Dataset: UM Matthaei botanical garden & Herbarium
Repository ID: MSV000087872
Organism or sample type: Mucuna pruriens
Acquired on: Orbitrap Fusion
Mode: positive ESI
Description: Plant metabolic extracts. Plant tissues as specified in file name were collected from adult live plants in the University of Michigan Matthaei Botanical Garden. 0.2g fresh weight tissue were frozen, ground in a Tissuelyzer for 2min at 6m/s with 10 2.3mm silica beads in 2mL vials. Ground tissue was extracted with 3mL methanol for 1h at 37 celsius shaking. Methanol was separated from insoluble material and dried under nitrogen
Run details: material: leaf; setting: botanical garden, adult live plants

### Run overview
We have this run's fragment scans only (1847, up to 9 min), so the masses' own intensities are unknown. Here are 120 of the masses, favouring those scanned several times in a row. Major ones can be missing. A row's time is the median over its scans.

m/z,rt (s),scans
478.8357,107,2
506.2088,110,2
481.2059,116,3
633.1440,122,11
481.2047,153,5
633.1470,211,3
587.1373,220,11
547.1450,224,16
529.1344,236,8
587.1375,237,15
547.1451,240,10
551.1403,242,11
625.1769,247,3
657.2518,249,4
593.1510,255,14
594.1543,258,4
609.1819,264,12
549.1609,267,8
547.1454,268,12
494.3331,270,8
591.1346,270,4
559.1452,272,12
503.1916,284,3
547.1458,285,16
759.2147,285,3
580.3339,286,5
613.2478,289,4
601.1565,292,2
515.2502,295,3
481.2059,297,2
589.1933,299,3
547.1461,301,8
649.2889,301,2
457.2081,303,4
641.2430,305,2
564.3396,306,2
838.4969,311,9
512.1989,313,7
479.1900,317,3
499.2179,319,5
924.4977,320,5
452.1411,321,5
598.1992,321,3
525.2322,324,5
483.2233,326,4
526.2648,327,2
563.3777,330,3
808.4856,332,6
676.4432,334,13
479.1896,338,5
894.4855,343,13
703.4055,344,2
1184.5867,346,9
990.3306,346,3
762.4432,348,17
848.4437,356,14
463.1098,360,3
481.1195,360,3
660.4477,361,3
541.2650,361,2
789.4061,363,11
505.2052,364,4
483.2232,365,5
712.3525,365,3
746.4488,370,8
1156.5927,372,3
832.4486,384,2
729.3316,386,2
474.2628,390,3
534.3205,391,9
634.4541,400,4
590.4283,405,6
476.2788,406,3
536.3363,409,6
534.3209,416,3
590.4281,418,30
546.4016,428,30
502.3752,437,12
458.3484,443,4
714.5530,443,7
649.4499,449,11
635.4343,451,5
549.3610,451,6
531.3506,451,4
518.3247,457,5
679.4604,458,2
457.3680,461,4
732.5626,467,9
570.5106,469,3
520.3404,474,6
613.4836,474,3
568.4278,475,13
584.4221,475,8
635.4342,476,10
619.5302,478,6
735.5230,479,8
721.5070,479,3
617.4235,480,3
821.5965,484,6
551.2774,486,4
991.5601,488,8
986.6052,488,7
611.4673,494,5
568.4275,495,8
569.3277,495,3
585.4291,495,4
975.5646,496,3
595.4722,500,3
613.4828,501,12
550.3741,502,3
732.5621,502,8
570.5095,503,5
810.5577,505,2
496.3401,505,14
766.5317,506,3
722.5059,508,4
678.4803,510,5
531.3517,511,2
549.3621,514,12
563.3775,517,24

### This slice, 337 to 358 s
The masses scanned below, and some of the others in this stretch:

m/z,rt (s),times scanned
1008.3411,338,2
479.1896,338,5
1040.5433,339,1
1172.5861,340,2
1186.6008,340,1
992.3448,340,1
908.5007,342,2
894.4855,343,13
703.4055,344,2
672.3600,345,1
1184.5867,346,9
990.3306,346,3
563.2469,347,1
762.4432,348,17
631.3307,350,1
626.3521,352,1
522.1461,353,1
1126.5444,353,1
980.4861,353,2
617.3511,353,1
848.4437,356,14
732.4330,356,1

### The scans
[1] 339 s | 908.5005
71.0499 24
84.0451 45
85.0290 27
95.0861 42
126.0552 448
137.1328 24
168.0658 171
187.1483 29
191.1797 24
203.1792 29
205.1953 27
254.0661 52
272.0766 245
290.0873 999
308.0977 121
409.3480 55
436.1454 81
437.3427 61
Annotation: Ion formula C47H74NO16+; adduct and structure open. Confidence 0.94. Likely class: Prenol lipids.
Assigned peaks:
m/z 437.3427 C30H45O2+
m/z 436.1454 C17H26NO12+
m/z 409.3480 C29H45O+
m/z 308.0977 C11H18NO9+
m/z 290.0873 C11H16NO8+
m/z 272.0766 C11H14NO7+
m/z 254.0661 C11H12NO6+
m/z 168.0658 C8H10NO3+
m/z 126.0552 C6H8NO2+
m/z 95.0861 C7H11+
m/z 84.0451 C4H6NO+

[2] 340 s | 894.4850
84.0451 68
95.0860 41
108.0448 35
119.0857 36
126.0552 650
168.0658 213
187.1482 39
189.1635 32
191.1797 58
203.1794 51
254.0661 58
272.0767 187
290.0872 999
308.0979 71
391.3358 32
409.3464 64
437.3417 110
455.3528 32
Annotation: Ion formula C46H72NO16+; adduct and structure open. Confidence 0.93.
Assigned peaks:
m/z 437.3417 C30H45O2+
m/z 409.3464 C29H45O+
m/z 308.0979 C11H18NO9+
m/z 290.0872 C11H16NO8+
m/z 272.0767 C11H14NO7+
m/z 254.0661 C11H12NO6+
m/z 203.1794 C15H23+
m/z 191.1797 C14H23+
m/z 168.0658 C8H10NO3+
m/z 126.0552 C6H8NO2+
m/z 95.0860 C7H11+
m/z 84.0451 C4H6NO+

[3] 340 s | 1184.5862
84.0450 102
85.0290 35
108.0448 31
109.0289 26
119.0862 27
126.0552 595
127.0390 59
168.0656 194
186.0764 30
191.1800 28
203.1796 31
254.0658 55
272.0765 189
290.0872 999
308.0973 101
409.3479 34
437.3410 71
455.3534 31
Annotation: By mass alone: 168.0656 C8H10NO3+, 127.0390 C6H7O3+, 126.0552 C6H8NO2+, 84.0450 C4H6NO+.

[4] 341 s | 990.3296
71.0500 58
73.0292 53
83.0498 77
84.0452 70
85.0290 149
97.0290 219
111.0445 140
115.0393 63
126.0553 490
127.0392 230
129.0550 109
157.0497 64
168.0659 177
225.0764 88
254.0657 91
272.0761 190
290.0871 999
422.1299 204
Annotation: By mass alone: 168.0659 C8H10NO3+, 157.0497 C7H9O4+, 129.0550 C6H9O3+, 127.0392 C6H7O3+, 126.0553 C6H8NO2+, 115.0393 C5H7O3+, 111.0445 C6H7O2+, 97.0290 C5H5O2+, 85.0290 C4H5O2+, 83.0498 C5H7O+.

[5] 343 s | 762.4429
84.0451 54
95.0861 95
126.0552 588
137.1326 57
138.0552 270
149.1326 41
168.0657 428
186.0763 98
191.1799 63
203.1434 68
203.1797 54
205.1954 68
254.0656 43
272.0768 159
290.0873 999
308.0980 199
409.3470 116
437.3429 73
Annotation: Ion C41H64NO12+, likely [M+H]+ of C41H63NO12; structure open. Confidence 0.90. Likely class: Prenol lipids.
Assigned peaks:
m/z 437.3429 C30H45O2+
m/z 409.3470 C29H45O+
m/z 308.0980 C11H18NO9+
m/z 290.0873 C11H16NO8+
m/z 272.0768 C11H14NO7+
m/z 254.0656 C11H12NO6+
m/z 205.1954 C15H25+
m/z 203.1797 C15H23+
m/z 203.1434 C14H19O+
m/z 191.1799 C14H23+
m/z 186.0763 C8H12NO4+
m/z 168.0657 C8H10NO3+
m/z 149.1326 C11H17+
m/z 138.0552 C7H8NO2+
m/z 137.1326 C10H17+
m/z 126.0552 C6H8NO2+
m/z 95.0861 C7H11+
m/z 84.0451 C4H6NO+

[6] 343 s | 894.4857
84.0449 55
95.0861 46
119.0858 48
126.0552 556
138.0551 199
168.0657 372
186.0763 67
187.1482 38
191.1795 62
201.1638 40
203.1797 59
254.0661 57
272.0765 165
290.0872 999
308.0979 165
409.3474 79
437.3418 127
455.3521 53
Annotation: Ion formula C46H72NO16+; adduct and structure open. Confidence 0.93. Likely class: Prenol lipids.
Assigned peaks:
m/z 455.3521 C30H47O3+
m/z 437.3418 C30H45O2+
m/z 409.3474 C29H45O+
m/z 308.0979 C11H18NO9+
m/z 290.0872 C11H16NO8+
m/z 272.0765 C11H14NO7+
m/z 254.0661 C11H12NO6+
m/z 203.1797 C15H23+
m/z 201.1638 C15H21+
m/z 191.1795 C14H23+
m/z 186.0763 C8H12NO4+
m/z 168.0657 C8H10NO3+
m/z 138.0551 C7H8NO2+
m/z 126.0552 C6H8NO2+
m/z 119.0858 C9H11+
m/z 95.0861 C7H11+
m/z 84.0449 C4H6NO+

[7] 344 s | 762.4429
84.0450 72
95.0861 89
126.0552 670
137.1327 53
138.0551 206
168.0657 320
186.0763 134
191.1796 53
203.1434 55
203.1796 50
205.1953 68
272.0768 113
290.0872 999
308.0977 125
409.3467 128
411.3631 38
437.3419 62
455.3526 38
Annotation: Ion C41H64NO12+, likely [M+H]+ of C41H63NO12; structure open. Confidence 0.90. Likely class: Prenol lipids.
Assigned peaks:
m/z 437.3419 C30H45O2+
m/z 409.3467 C29H45O+
m/z 308.0977 C11H18NO9+
m/z 290.0872 C11H16NO8+
m/z 272.0768 C11H14NO7+
m/z 205.1953 C15H25+
m/z 203.1796 C15H23+
m/z 203.1434 C14H19O+
m/z 191.1796 C14H23+
m/z 186.0763 C8H12NO4+
m/z 168.0657 C8H10NO3+
m/z 138.0551 C7H8NO2+
m/z 137.1327 C10H17+
m/z 126.0552 C6H8NO2+
m/z 95.0861 C7H11+
m/z 84.0450 C4H6NO+

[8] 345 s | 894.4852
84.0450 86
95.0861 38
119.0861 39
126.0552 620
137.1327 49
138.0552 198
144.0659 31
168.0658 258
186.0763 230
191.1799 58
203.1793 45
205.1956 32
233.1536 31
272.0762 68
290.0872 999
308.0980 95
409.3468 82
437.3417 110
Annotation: Ion formula C46H72NO16+; adduct and structure open. Confidence 0.93. Likely class: Prenol lipids.
Assigned peaks:
m/z 437.3417 C30H45O2+
m/z 409.3468 C29H45O+
m/z 308.0980 C11H18NO9+
m/z 290.0872 C11H16NO8+
m/z 272.0762 C11H14NO7+
m/z 203.1793 C15H23+
m/z 191.1799 C14H23+
m/z 186.0763 C8H12NO4+
m/z 168.0658 C8H10NO3+
m/z 138.0552 C7H8NO2+
m/z 137.1327 C10H17+
m/z 126.0552 C6H8NO2+
m/z 84.0450 C4H6NO+

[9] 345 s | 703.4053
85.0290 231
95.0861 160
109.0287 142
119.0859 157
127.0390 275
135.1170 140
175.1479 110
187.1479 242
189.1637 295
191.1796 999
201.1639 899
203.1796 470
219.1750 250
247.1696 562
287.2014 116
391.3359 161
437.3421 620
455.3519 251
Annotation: Best ion formula, uncertain: C39H59O11+. Confidence 0.60.
Assigned peaks:
m/z 455.3519 C30H47O3+
m/z 437.3421 C30H45O2+
m/z 391.3359 C29H43+
m/z 287.2014 C19H27O2+
m/z 247.1696 C16H23O2+
m/z 219.1750 C15H23O+
m/z 203.1796 C15H23+
m/z 201.1639 C15H21+
m/z 191.1796 C14H23+
m/z 189.1637 C14H21+
m/z 187.1479 C14H19+
m/z 175.1479 C13H19+
m/z 135.1170 C10H15+
m/z 127.0390 C6H7O3+
m/z 119.0859 C9H11+
m/z 109.0287 C6H5O2+
m/z 95.0861 C7H11+
m/z 85.0290 C4H5O2+

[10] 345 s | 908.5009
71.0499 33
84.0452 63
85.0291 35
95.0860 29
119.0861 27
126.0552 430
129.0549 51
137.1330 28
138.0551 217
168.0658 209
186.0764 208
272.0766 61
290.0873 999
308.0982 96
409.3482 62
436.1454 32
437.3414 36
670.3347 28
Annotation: Ion formula C47H74NO16+; adduct and structure open. Confidence 0.94. Likely class: Prenol lipids.
Assigned peaks:
m/z 409.3482 C29H45O+
m/z 308.0982 C11H18NO9+
m/z 290.0873 C11H16NO8+
m/z 272.0766 C11H14NO7+
m/z 186.0764 C8H12NO4+
m/z 168.0658 C8H10NO3+
m/z 138.0551 C7H8NO2+
m/z 129.0549 C6H9O3+
m/z 126.0552 C6H8NO2+
m/z 84.0452 C4H6NO+

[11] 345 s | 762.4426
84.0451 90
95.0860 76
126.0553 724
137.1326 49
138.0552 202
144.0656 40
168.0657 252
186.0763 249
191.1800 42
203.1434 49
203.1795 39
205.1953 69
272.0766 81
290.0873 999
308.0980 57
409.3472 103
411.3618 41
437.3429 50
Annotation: Ion C41H64NO12+, likely [M+H]+ of C41H63NO12; structure open. Confidence 0.90. Likely class: Prenol lipids.
Assigned peaks:
m/z 437.3429 C30H45O2+
m/z 411.3618 C29H47O+
m/z 409.3472 C29H45O+
m/z 308.0980 C11H18NO9+
m/z 290.0873 C11H16NO8+
m/z 272.0766 C11H14NO7+
m/z 205.1953 C15H25+
m/z 203.1434 C14H19O+
m/z 191.1800 C14H23+
m/z 186.0763 C8H12NO4+
m/z 168.0657 C8H10NO3+
m/z 138.0552 C7H8NO2+
m/z 137.1326 C10H17+
m/z 126.0553 C6H8NO2+
m/z 95.0860 C7H11+
m/z 84.0451 C4H6NO+

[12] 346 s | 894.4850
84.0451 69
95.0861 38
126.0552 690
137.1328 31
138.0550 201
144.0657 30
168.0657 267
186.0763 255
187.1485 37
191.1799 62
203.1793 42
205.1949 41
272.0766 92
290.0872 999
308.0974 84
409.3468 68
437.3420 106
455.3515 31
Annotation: Ion formula C46H72NO16+; adduct and structure open. Confidence 0.93. Likely class: Prenol lipids.
Assigned peaks:
m/z 437.3420 C30H45O2+
m/z 409.3468 C29H45O+
m/z 308.0974 C11H18NO9+
m/z 290.0872 C11H16NO8+
m/z 272.0766 C11H14NO7+
m/z 205.1949 C15H25+
m/z 203.1793 C15H23+
m/z 191.1799 C14H23+
m/z 186.0763 C8H12NO4+
m/z 168.0657 C8H10NO3+
m/z 138.0550 C7H8NO2+
m/z 126.0552 C6H8NO2+
m/z 84.0451 C4H6NO+

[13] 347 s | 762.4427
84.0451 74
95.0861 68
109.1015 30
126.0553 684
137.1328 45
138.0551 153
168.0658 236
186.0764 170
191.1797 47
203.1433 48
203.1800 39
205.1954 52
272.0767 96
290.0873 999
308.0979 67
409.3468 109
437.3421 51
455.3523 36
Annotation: Ion C41H64NO12+, likely [M+H]+ of C41H63NO12; structure open. Confidence 0.90. Likely class: Prenol lipids.
Assigned peaks:
m/z 437.3421 C30H45O2+
m/z 409.3468 C29H45O+
m/z 308.0979 C11H18NO9+
m/z 290.0873 C11H16NO8+
m/z 272.0767 C11H14NO7+
m/z 205.1954 C15H25+
m/z 203.1433 C14H19O+
m/z 191.1797 C14H23+
m/z 186.0764 C8H12NO4+
m/z 168.0658 C8H10NO3+
m/z 138.0551 C7H8NO2+
m/z 137.1328 C10H17+
m/z 126.0553 C6H8NO2+
m/z 95.0861 C7H11+
m/z 84.0451 C4H6NO+

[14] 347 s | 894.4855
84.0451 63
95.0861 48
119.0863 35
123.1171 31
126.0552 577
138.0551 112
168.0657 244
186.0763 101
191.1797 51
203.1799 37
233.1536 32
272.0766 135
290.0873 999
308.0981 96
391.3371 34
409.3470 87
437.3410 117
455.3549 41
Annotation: Ion formula C46H72NO16+; adduct and structure open. Confidence 0.93. Likely class: Prenol lipids.
Assigned peaks:
m/z 437.3410 C30H45O2+
m/z 409.3470 C29H45O+
m/z 308.0981 C11H18NO9+
m/z 290.0873 C11H16NO8+
m/z 272.0766 C11H14NO7+
m/z 191.1797 C14H23+
m/z 186.0763 C8H12NO4+
m/z 168.0657 C8H10NO3+
m/z 138.0551 C7H8NO2+
m/z 126.0552 C6H8NO2+
m/z 95.0861 C7H11+
m/z 84.0451 C4H6NO+

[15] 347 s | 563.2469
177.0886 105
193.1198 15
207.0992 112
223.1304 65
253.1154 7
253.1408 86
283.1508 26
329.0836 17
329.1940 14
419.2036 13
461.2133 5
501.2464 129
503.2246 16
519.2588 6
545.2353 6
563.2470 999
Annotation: Precursor loses C2H4O2 to 503.2246.

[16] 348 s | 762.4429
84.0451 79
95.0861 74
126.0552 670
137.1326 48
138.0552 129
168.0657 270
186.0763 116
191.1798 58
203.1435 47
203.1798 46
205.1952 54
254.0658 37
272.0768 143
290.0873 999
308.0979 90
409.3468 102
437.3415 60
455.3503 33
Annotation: Ion C41H64NO12+, likely [M+H]+ of C41H63NO12; structure open. Confidence 0.90. Likely class: Prenol lipids.
Assigned peaks:
m/z 437.3415 C30H45O2+
m/z 409.3468 C29H45O+
m/z 308.0979 C11H18NO9+
m/z 290.0873 C11H16NO8+
m/z 272.0768 C11H14NO7+
m/z 205.1952 C15H25+
m/z 203.1798 C15H23+
m/z 203.1435 C14H19O+
m/z 191.1798 C14H23+
m/z 186.0763 C8H12NO4+
m/z 168.0657 C8H10NO3+
m/z 138.0552 C7H8NO2+
m/z 137.1326 C10H17+
m/z 126.0552 C6H8NO2+
m/z 95.0861 C7H11+
m/z 84.0451 C4H6NO+

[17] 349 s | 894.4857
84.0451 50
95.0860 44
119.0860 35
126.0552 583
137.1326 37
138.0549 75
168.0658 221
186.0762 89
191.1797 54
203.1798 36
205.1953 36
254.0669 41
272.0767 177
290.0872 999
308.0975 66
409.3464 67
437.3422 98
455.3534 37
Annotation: Ion formula C46H72NO16+; adduct and structure open. Confidence 0.93. Likely class: Prenol lipids.
Assigned peaks:
m/z 437.3422 C30H45O2+
m/z 409.3464 C29H45O+
m/z 308.0975 C11H18NO9+
m/z 290.0872 C11H16NO8+
m/z 272.0767 C11H14NO7+
m/z 254.0669 C11H12NO6+
m/z 191.1797 C14H23+
m/z 186.0762 C8H12NO4+
m/z 168.0658 C8H10NO3+
m/z 138.0549 C7H8NO2+
m/z 126.0552 C6H8NO2+
m/z 95.0860 C7H11+
m/z 84.0451 C4H6NO+

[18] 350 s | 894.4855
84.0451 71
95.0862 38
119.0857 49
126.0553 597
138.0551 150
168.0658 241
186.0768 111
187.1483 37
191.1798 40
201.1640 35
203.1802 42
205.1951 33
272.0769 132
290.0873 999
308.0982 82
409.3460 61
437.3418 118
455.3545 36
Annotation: Ion formula C46H72NO16+; adduct and structure open. Confidence 0.93. Likely class: Prenol lipids.
Assigned peaks:
m/z 437.3418 C30H45O2+
m/z 409.3460 C29H45O+
m/z 308.0982 C11H18NO9+
m/z 290.0873 C11H16NO8+
m/z 272.0769 C11H14NO7+
m/z 203.1802 C15H23+
m/z 191.1798 C14H23+
m/z 186.0768 C8H12NO4+
m/z 168.0658 C8H10NO3+
m/z 138.0551 C7H8NO2+
m/z 126.0553 C6H8NO2+
m/z 119.0857 C9H11+
m/z 84.0451 C4H6NO+

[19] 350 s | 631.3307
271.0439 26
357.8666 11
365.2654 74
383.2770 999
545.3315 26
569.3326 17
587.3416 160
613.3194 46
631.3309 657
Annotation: Best ion formula, uncertain: C29H52NaO13+. This ion alone may not settle the call. Confidence 0.66.
Assigned peaks:
m/z 631.3309 C29H52NaO13+ (precursor)
m/z 613.3194 C29H50NaO12+ (loss of H2O)
m/z 587.3416 C28H52NaO11+ (loss of CO2)
m/z 383.2770 C20H40NaO5+
m/z 365.2654 C20H38NaO4+

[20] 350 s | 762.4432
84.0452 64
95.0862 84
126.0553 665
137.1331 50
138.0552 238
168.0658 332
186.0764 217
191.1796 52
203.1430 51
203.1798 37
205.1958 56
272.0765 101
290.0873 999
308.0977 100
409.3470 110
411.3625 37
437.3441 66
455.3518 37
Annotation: Ion C41H64NO12+, likely [M+H]+ of C41H63NO12; structure open. Confidence 0.90.
Assigned peaks:
m/z 409.3470 C29H45O+
m/z 308.0977 C11H18NO9+
m/z 290.0873 C11H16NO8+
m/z 272.0765 C11H14NO7+
m/z 205.1958 C15H25+
m/z 203.1430 C14H19O+
m/z 191.1796 C14H23+
m/z 186.0764 C8H12NO4+
m/z 168.0658 C8H10NO3+
m/z 138.0552 C7H8NO2+
m/z 137.1331 C10H17+
m/z 126.0553 C6H8NO2+
m/z 95.0862 C7H11+
m/z 84.0452 C4H6NO+

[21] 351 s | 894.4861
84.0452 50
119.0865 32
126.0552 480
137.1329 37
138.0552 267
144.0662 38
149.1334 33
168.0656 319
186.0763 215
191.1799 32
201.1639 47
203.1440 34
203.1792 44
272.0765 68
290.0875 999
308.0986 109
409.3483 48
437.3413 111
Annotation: Ion formula C46H72NO16+; adduct and structure open. Confidence 0.93. Likely class: Prenol lipids.
Assigned peaks:
m/z 437.3413 C30H45O2+
m/z 409.3483 C29H45O+
m/z 308.0986 C11H18NO9+
m/z 290.0875 C11H16NO8+
m/z 272.0765 C11H14NO7+
m/z 203.1792 C15H23+
m/z 201.1639 C15H21+
m/z 186.0763 C8H12NO4+
m/z 168.0656 C8H10NO3+
m/z 138.0552 C7H8NO2+
m/z 126.0552 C6H8NO2+
m/z 84.0452 C4H6NO+

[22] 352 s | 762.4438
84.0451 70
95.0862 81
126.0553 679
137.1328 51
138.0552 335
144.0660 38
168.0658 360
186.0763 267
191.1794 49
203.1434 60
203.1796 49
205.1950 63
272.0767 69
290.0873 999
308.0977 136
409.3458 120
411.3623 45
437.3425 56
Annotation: Ion C41H64NO12+, likely [M+H]+ of C41H63NO12; structure open. Confidence 0.90.
Assigned peaks:
m/z 437.3425 C30H45O2+
m/z 411.3623 C29H47O+
m/z 409.3458 C29H45O+
m/z 308.0977 C11H18NO9+
m/z 290.0873 C11H16NO8+
m/z 272.0767 C11H14NO7+
m/z 205.1950 C15H25+
m/z 203.1796 C15H23+
m/z 203.1434 C14H19O+
m/z 191.1794 C14H23+
m/z 186.0763 C8H12NO4+
m/z 168.0658 C8H10NO3+
m/z 138.0552 C7H8NO2+
m/z 137.1328 C10H17+
m/z 126.0553 C6H8NO2+
m/z 95.0862 C7H11+
m/z 84.0451 C4H6NO+

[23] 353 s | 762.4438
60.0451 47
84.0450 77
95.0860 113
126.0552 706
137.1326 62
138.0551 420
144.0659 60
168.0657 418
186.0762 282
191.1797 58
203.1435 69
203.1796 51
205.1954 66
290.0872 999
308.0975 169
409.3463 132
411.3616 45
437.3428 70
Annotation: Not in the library, but it fragments like 3-[(2-Acetamido-2-deoxyhexopyranosyl)oxy]-16-hydroxyolean-12-en-28-oic acid (CC(=O)NC1C(OC2CCC3(C)C(CCC4(C)C3CC=C3C5CC(C)(C)CCC5(C(=O)O)C(O)CC34C)C2(C)C)OC(CO)C(O)C1O) offset by +86.0004 = +C3H2O3. 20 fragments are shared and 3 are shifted. That gives C41H63NO12 ([M+H]+). The formula is firmer than the structure.
Assigned peaks:
m/z 437.3428 C30H45O2+
m/z 411.3616 C29H47O+
m/z 409.3463 C29H45O+
m/z 308.0975 C11H18NO9+
m/z 290.0872 C11H16NO8+
m/z 205.1954 C15H25+
m/z 186.0762 C8H12NO4+
m/z 168.0657 C8H10NO3+
m/z 144.0659 C6H10NO3+
m/z 138.0551 C7H8NO2+
m/z 126.0552 C6H8NO2+
m/z 95.0860 C7H11+
m/z 84.0450 C4H6NO+
m/z 60.0451 C2H6NO+

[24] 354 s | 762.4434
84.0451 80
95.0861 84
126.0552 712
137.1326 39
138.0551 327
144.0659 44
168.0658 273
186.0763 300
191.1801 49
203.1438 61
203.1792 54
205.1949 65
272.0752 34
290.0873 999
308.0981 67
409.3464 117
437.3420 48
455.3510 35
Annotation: Ion C41H64NO12+, likely [M+H]+ of C41H63NO12; structure open. Confidence 0.89. Likely class: Prenol lipids.
Assigned peaks:
m/z 437.3420 C30H45O2+
m/z 409.3464 C29H45O+
m/z 308.0981 C11H18NO9+
m/z 290.0873 C11H16NO8+
m/z 205.1949 C15H25+
m/z 203.1792 C15H23+
m/z 203.1438 C14H19O+
m/z 191.1801 C14H23+
m/z 186.0763 C8H12NO4+
m/z 168.0658 C8H10NO3+
m/z 144.0659 C6H10NO3+
m/z 138.0551 C7H8NO2+
m/z 126.0552 C6H8NO2+
m/z 95.0861 C7H11+
m/z 84.0451 C4H6NO+

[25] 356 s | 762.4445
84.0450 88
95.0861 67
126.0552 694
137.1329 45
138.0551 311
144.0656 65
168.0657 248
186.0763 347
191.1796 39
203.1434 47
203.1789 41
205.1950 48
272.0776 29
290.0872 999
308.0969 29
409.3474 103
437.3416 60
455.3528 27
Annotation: Ion C41H64NO12+, likely [M+H]+ of C41H63NO12; structure open. Confidence 0.89. Likely class: Prenol lipids.
Assigned peaks:
m/z 437.3416 C30H45O2+
m/z 409.3474 C29H45O+
m/z 290.0872 C11H16NO8+
m/z 205.1950 C15H25+
m/z 203.1789 C15H23+
m/z 203.1434 C14H19O+
m/z 186.0763 C8H12NO4+
m/z 168.0657 C8H10NO3+
m/z 144.0656 C6H10NO3+
m/z 138.0551 C7H8NO2+
m/z 137.1329 C10H17+
m/z 126.0552 C6H8NO2+
m/z 95.0861 C7H11+
m/z 84.0450 C4H6NO+

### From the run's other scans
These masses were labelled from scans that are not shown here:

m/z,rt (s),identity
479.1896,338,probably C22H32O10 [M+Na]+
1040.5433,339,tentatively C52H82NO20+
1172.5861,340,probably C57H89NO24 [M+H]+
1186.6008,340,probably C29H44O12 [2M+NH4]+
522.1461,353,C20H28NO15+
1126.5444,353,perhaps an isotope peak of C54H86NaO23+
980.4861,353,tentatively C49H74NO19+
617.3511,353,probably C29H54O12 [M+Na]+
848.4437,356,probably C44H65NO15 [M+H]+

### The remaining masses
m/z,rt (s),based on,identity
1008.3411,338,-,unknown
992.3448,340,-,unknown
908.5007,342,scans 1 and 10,C47H74NO16+
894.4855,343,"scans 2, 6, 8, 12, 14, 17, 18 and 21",C46H72NO16+
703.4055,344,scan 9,tentatively C39H59O11+
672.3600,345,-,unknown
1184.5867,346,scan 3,unknown
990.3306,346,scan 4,unknown
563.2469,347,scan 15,unknown
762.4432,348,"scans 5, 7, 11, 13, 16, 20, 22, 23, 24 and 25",probably C41H63NO12 [M+H]+
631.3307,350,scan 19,tentatively C29H52NaO13+
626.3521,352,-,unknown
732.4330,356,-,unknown